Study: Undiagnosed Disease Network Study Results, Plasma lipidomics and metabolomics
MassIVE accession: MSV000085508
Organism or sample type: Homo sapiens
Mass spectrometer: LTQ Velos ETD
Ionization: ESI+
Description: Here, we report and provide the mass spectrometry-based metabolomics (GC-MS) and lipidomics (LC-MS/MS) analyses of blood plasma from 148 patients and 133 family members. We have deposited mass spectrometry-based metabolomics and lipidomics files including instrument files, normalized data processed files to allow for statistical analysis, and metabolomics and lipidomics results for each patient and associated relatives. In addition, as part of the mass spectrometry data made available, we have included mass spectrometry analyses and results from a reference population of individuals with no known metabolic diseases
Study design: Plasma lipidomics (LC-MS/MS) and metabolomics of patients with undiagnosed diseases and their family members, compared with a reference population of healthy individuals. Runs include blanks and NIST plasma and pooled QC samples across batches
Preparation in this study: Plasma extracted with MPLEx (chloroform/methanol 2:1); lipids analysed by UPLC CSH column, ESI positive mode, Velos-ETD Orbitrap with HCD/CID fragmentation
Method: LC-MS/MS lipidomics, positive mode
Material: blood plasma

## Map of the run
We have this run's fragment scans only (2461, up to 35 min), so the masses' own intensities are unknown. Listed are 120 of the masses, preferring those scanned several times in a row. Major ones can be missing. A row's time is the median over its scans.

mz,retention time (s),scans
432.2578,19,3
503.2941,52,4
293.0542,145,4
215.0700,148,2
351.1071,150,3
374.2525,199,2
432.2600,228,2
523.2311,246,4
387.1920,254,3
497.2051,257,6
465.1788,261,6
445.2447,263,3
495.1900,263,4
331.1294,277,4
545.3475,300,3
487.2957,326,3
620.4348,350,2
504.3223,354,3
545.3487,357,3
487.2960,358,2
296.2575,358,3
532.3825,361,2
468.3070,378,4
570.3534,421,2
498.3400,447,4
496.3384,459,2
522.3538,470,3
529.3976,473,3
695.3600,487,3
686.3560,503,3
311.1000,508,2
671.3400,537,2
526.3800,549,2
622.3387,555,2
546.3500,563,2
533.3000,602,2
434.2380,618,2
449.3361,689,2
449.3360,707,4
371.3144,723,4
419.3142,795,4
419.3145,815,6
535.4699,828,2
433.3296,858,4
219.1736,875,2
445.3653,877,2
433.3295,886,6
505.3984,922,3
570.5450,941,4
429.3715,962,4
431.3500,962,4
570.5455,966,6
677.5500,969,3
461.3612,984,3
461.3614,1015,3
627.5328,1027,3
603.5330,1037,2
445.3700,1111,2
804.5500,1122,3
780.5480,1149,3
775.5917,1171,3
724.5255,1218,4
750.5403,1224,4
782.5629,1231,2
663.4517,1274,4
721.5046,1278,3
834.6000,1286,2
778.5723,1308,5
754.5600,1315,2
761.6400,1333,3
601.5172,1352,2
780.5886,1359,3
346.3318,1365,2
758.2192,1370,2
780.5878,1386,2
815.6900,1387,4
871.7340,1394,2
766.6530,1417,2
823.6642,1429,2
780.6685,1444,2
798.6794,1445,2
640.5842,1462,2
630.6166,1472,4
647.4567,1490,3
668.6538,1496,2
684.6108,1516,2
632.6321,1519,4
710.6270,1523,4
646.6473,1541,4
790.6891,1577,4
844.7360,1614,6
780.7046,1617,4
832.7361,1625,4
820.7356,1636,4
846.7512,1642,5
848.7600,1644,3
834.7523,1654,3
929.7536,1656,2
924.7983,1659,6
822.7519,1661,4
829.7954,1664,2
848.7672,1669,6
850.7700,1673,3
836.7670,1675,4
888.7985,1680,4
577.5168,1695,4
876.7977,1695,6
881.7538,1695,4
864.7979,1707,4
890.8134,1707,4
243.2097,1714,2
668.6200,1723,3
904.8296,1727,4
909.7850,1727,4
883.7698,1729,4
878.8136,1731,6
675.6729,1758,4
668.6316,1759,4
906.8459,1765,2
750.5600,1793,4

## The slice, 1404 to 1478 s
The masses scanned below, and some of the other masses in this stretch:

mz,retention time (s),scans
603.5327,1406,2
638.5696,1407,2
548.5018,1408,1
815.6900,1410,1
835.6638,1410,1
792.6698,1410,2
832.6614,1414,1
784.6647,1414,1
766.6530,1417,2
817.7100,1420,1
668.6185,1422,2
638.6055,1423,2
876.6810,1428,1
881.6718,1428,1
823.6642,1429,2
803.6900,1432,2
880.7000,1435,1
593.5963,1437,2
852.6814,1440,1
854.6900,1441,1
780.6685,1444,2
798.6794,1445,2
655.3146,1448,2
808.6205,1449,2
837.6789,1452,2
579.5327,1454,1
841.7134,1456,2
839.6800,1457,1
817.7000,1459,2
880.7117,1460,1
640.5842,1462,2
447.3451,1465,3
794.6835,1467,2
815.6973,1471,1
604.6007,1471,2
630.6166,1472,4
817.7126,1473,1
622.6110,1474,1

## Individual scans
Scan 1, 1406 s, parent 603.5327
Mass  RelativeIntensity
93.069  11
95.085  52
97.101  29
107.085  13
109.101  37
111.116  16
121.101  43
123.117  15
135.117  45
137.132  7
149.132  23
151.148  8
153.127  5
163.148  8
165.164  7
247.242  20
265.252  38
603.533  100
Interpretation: C39H71O4+; most likely C39H72O5 as [M+H-H2O]+. No structure assigned. Likely class: Glycerolipids.
Annotated peaks: m/z 93.069 C7H9+ | m/z 95.085 C7H11+ | m/z 97.101 C7H13+ | m/z 107.085 C8H11+ | m/z 109.101 C8H13+ | m/z 111.116 C8H15+ | m/z 121.101 C9H13+ | m/z 123.117 C9H15+ | m/z 135.117 C10H15+ | m/z 137.132 C10H17+ | m/z 149.132 C11H17+ | m/z 151.148 C11H19+ | m/z 153.127 C10H17O+ | m/z 163.148 C12H19+ | m/z 165.164 C12H21+ | m/z 247.242 C18H31+ | m/z 265.252 C18H33O+ | m/z 603.533 precursor

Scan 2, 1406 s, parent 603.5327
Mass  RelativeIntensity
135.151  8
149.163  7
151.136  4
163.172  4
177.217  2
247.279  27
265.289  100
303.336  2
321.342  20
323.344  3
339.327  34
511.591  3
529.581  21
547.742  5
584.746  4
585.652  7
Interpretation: Composition C39H71O4+; not identified further. This scan alone may not settle the call.

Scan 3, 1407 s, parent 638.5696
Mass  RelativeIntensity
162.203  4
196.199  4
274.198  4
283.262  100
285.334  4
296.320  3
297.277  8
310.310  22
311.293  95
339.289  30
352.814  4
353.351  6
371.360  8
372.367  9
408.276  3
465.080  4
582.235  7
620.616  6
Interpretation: Composition C39H76NO5+; not identified further.
Annotated peaks: m/z 283.262 C18H35O2+ | m/z 297.277 C19H37O2+ | m/z 310.310 C20H40NO+ | m/z 311.293 C20H39O2+ | m/z 339.289 C21H39O3+

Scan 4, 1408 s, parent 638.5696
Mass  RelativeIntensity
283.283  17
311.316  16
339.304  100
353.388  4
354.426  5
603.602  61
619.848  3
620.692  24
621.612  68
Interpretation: Reads as inorganic or metal-containing ion.

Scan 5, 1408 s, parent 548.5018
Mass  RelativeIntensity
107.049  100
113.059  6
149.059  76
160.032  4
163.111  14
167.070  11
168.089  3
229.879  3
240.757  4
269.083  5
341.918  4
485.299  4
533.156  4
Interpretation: [M+NH4]+ of C35H62O3; probably Irganox 1076, CCCCCCCCCCCCCCCCCCOC(=O)CCc1cc(C(C)(C)C)c(O)c(C(C)(C)C)c1 or a near isomer.
Annotated peaks: m/z 107.049 C7H7O+ | m/z 113.059 C6H9O2+ | m/z 149.059 C9H9O2+ | m/z 163.111 C11H15O+ | m/z 167.070 C9H11O3+

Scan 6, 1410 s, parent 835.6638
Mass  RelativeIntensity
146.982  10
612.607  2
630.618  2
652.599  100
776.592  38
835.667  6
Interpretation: [M+Na]+ of SM 42:2;O2, C47H93N2O6P.
Annotated peaks: m/z 146.982 C2H5NaO4P+ | m/z 776.592 C44H84NNaO6P+ | m/z 835.667 precursor

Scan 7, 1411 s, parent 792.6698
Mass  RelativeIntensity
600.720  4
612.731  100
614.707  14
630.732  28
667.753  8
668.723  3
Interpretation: Composition C48H90NO7+; not identified further. This scan alone may not settle the call. Much of the strong signal is not assigned to this ion.

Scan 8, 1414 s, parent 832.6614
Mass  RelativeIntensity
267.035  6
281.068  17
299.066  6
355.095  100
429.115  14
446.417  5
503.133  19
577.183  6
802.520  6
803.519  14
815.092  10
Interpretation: Best ion formula, uncertain: C48H91NNaO8+. This ion alone may not settle the call.

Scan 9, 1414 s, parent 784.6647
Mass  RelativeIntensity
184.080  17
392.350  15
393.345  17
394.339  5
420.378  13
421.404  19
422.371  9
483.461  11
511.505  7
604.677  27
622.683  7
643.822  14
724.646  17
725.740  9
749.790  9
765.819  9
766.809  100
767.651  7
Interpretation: Composition C46H90NO8+; not identified further. This scan alone may not settle the call.

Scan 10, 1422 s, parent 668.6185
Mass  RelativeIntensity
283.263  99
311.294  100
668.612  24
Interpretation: Best ion formula, uncertain: C41H82NO5+.
Annotated peaks: m/z 283.263 C18H35O2+ | m/z 311.294 C20H39O2+ | m/z 668.612 precursor

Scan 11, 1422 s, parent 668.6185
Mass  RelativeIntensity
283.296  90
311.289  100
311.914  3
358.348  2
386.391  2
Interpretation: Composition C41H82NO5+; not identified further. This scan alone may not settle the call. Much of the strong signal is not assigned to this ion.

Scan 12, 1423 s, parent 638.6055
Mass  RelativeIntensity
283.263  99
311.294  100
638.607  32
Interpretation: Composition C40H80NO4+; not identified further.
Annotated peaks: m/z 283.263 C18H35O2+ | m/z 311.294 C20H39O2+ | m/z 638.607 precursor

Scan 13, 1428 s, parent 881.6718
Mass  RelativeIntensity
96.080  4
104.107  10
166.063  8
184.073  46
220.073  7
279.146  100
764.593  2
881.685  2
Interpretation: C50H94N2O8P+; most likely C50H90NO8P as [M+NH4]+. No structure assigned. This scan alone may not settle the call.
Annotated peaks: m/z 96.080 C6H10N+ | m/z 104.107 C5H14NO+ | m/z 166.063 C5H13NO3P+ | m/z 184.073 C5H15NO4P+ | m/z 220.073 C8H15NO4P+ | m/z 279.146 C11H24N2O4P+

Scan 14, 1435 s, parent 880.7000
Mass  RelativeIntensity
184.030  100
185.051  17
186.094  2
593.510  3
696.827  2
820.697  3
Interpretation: A weak lead: PC O-44:5, C52H96NO7P, [M+H]+. The selected precursor is its M+2 isotope peak.

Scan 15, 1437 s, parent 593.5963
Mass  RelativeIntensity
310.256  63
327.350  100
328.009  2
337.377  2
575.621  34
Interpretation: Best ion formula, uncertain: C38H77N2O2+. This scan alone may not settle the call.

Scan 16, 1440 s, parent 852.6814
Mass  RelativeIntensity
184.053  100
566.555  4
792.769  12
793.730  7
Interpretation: Best ion formula, uncertain: C50H95NO7P+. This scan alone may not settle the call.

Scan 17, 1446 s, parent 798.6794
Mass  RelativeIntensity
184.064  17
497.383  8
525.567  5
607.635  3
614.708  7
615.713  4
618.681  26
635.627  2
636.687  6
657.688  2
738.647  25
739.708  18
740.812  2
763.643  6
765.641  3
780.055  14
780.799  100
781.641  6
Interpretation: Composition C47H92NO8+; not identified further. This scan alone may not settle the call.

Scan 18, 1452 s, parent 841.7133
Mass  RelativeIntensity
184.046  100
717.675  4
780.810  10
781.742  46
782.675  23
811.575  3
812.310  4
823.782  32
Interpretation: Best ion formula, uncertain: C49H98N2O6P+. This scan alone may not settle the call. Much of the strong signal is not assigned to this ion.

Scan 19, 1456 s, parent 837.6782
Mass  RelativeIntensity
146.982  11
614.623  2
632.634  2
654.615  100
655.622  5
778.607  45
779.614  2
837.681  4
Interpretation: Probably SM 42:1;O2, C47H95N2O6P, as [M+Na]+.
Annotated peaks: m/z 146.982 C2H5NaO4P+ | m/z 778.607 C44H86NNaO6P+ | m/z 837.681 precursor

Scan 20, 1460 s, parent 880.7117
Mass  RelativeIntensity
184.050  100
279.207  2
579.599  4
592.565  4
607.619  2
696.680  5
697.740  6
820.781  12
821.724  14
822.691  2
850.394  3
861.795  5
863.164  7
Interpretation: Best ion formula, uncertain: C52H99NO7P+. This scan alone may not settle the call.

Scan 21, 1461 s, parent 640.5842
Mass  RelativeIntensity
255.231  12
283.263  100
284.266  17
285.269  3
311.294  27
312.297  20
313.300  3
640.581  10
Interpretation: Best ion formula, uncertain: C39H78NO5+.
Annotated peaks: m/z 255.231 C16H31O2+ | m/z 283.263 C18H35O2+ | m/z 311.294 C20H39O2+ | m/z 640.581 precursor

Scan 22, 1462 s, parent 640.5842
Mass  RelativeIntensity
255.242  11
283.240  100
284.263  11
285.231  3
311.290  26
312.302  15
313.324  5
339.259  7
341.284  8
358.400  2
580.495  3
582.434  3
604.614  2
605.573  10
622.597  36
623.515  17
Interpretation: Best ion formula, uncertain: C39H78NO5+. This scan alone may not settle the call.
Annotated peaks: m/z 283.240 C21H31+ | m/z 341.284 C24H37O+

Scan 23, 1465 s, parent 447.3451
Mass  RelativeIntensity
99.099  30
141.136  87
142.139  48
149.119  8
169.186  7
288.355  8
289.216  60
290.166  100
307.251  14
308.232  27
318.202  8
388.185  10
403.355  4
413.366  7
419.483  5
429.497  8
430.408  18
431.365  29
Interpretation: Best ion formula, uncertain: C28H47O4+. Much of the strong signal is not assigned to this ion.

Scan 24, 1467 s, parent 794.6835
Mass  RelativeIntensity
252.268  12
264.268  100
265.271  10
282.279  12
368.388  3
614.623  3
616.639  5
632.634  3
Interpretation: C48H92NO7+; most likely C48H93NO8 as [M+H-H2O]+. No structure assigned.
Annotated peaks: m/z 252.268 C17H34N+ | m/z 264.268 C18H34N+ | m/z 282.279 C18H36NO+ | m/z 616.639 C42H82NO+

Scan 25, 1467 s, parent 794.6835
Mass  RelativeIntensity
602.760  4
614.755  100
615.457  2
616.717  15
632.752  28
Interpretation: Composition C48H92NO7+; not identified further. This scan alone may not settle the call. Much of the strong signal is not assigned to this ion.

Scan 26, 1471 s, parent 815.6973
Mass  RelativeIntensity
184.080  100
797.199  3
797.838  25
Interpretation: Composition C47H96N2O6P+; not identified further.

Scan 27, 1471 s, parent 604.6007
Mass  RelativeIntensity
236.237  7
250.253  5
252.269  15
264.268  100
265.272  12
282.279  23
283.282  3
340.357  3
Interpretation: [M+H-H2O]+ of Cer 18:1;O2/22:0, C40H79NO3 (rule-based lipid annotation).
Annotated peaks: m/z 236.237 C16H30N+ | m/z 250.253 C17H32N+ | m/z 252.269 C17H34N+ | m/z 264.268 C18H34N+ | m/z 282.279 C18H36NO+

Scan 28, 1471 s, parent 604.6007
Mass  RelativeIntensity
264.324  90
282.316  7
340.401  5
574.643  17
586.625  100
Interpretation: Best ion formula, uncertain: C40H78NO2+. This scan alone may not settle the call. Much of the strong signal is not assigned to this ion.

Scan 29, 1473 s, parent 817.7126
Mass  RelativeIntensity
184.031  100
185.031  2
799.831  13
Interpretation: Best ion formula, uncertain: C47H98N2O6P+. This ion alone may not settle the call.

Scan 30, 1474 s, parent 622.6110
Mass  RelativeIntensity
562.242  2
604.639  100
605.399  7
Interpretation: Composition C40H80NO3+; not identified further. This scan alone may not settle the call. Much of the strong signal is not assigned to this ion.

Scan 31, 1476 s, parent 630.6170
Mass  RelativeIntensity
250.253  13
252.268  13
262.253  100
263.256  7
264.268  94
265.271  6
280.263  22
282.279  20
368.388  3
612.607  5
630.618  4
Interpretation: [M+H-H2O]+ of Cer 42:2;O2, C42H81NO3 (rule-based lipid annotation).
Annotated peaks: m/z 250.253 C17H32N+ | m/z 252.268 C17H34N+ | m/z 262.253 C18H32N+ | m/z 264.268 C18H34N+ | m/z 280.263 C18H34NO+ | m/z 282.279 C18H36NO+ | m/z 612.607 C42H78NO+ | m/z 630.618 precursor

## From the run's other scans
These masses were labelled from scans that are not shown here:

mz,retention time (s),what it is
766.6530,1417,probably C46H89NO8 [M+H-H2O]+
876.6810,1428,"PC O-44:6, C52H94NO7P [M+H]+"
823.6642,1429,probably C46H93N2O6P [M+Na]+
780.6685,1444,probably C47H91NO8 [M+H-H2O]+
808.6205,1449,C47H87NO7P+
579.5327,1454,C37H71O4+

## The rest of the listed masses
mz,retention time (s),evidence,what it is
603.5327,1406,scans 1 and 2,probably C39H72O5 [M+H-H2O]+
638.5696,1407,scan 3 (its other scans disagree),C39H76NO5+
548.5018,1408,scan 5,"likely Irganox 1076 or an isomer, C35H62O3 [M+NH4]+, usually a lab contaminant"
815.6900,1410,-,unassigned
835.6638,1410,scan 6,"SM 42:2;O2, C47H93N2O6P [M+Na]+"
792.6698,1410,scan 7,probably C48H90NO7+ (the spectrum may be mixed)
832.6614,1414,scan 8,tentatively C48H91NNaO8+
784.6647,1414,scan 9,probably C46H90NO8+
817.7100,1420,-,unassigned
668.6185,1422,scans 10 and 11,tentatively C41H82NO5+
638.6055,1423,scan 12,C40H80NO4+
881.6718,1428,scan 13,probably C50H90NO8P [M+NH4]+
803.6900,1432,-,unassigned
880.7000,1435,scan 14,perhaps an isotope peak of C52H97NO7P+
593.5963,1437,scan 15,tentatively C38H77N2O2+
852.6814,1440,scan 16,tentatively C50H95NO7P+
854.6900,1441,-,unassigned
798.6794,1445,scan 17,probably C47H92NO8+
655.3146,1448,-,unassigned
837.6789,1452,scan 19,"likely SM 42:1;O2, C47H95N2O6P [M+Na]+"
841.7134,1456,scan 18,tentatively C49H98N2O6P+ (the spectrum may be mixed)
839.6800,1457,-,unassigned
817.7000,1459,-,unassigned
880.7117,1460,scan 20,tentatively C52H99NO7P+
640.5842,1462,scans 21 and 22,tentatively C39H78NO5+
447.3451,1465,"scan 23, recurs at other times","tentatively C28H47O4+ (the spectrum may be mixed) (perhaps background, or a peak's tail)"
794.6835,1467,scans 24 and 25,probably C48H93NO8 [M+H-H2O]+
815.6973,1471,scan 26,probably C47H96N2O6P+
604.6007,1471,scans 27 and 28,"Cer 18:1;O2/22:0, C40H79NO3 [M+H-H2O]+"
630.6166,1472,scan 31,"Cer 42:2;O2, C42H81NO3 [M+H-H2O]+"
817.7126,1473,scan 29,tentatively C47H98N2O6P+
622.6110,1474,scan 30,probably C40H80NO3+ (the spectrum may be mixed)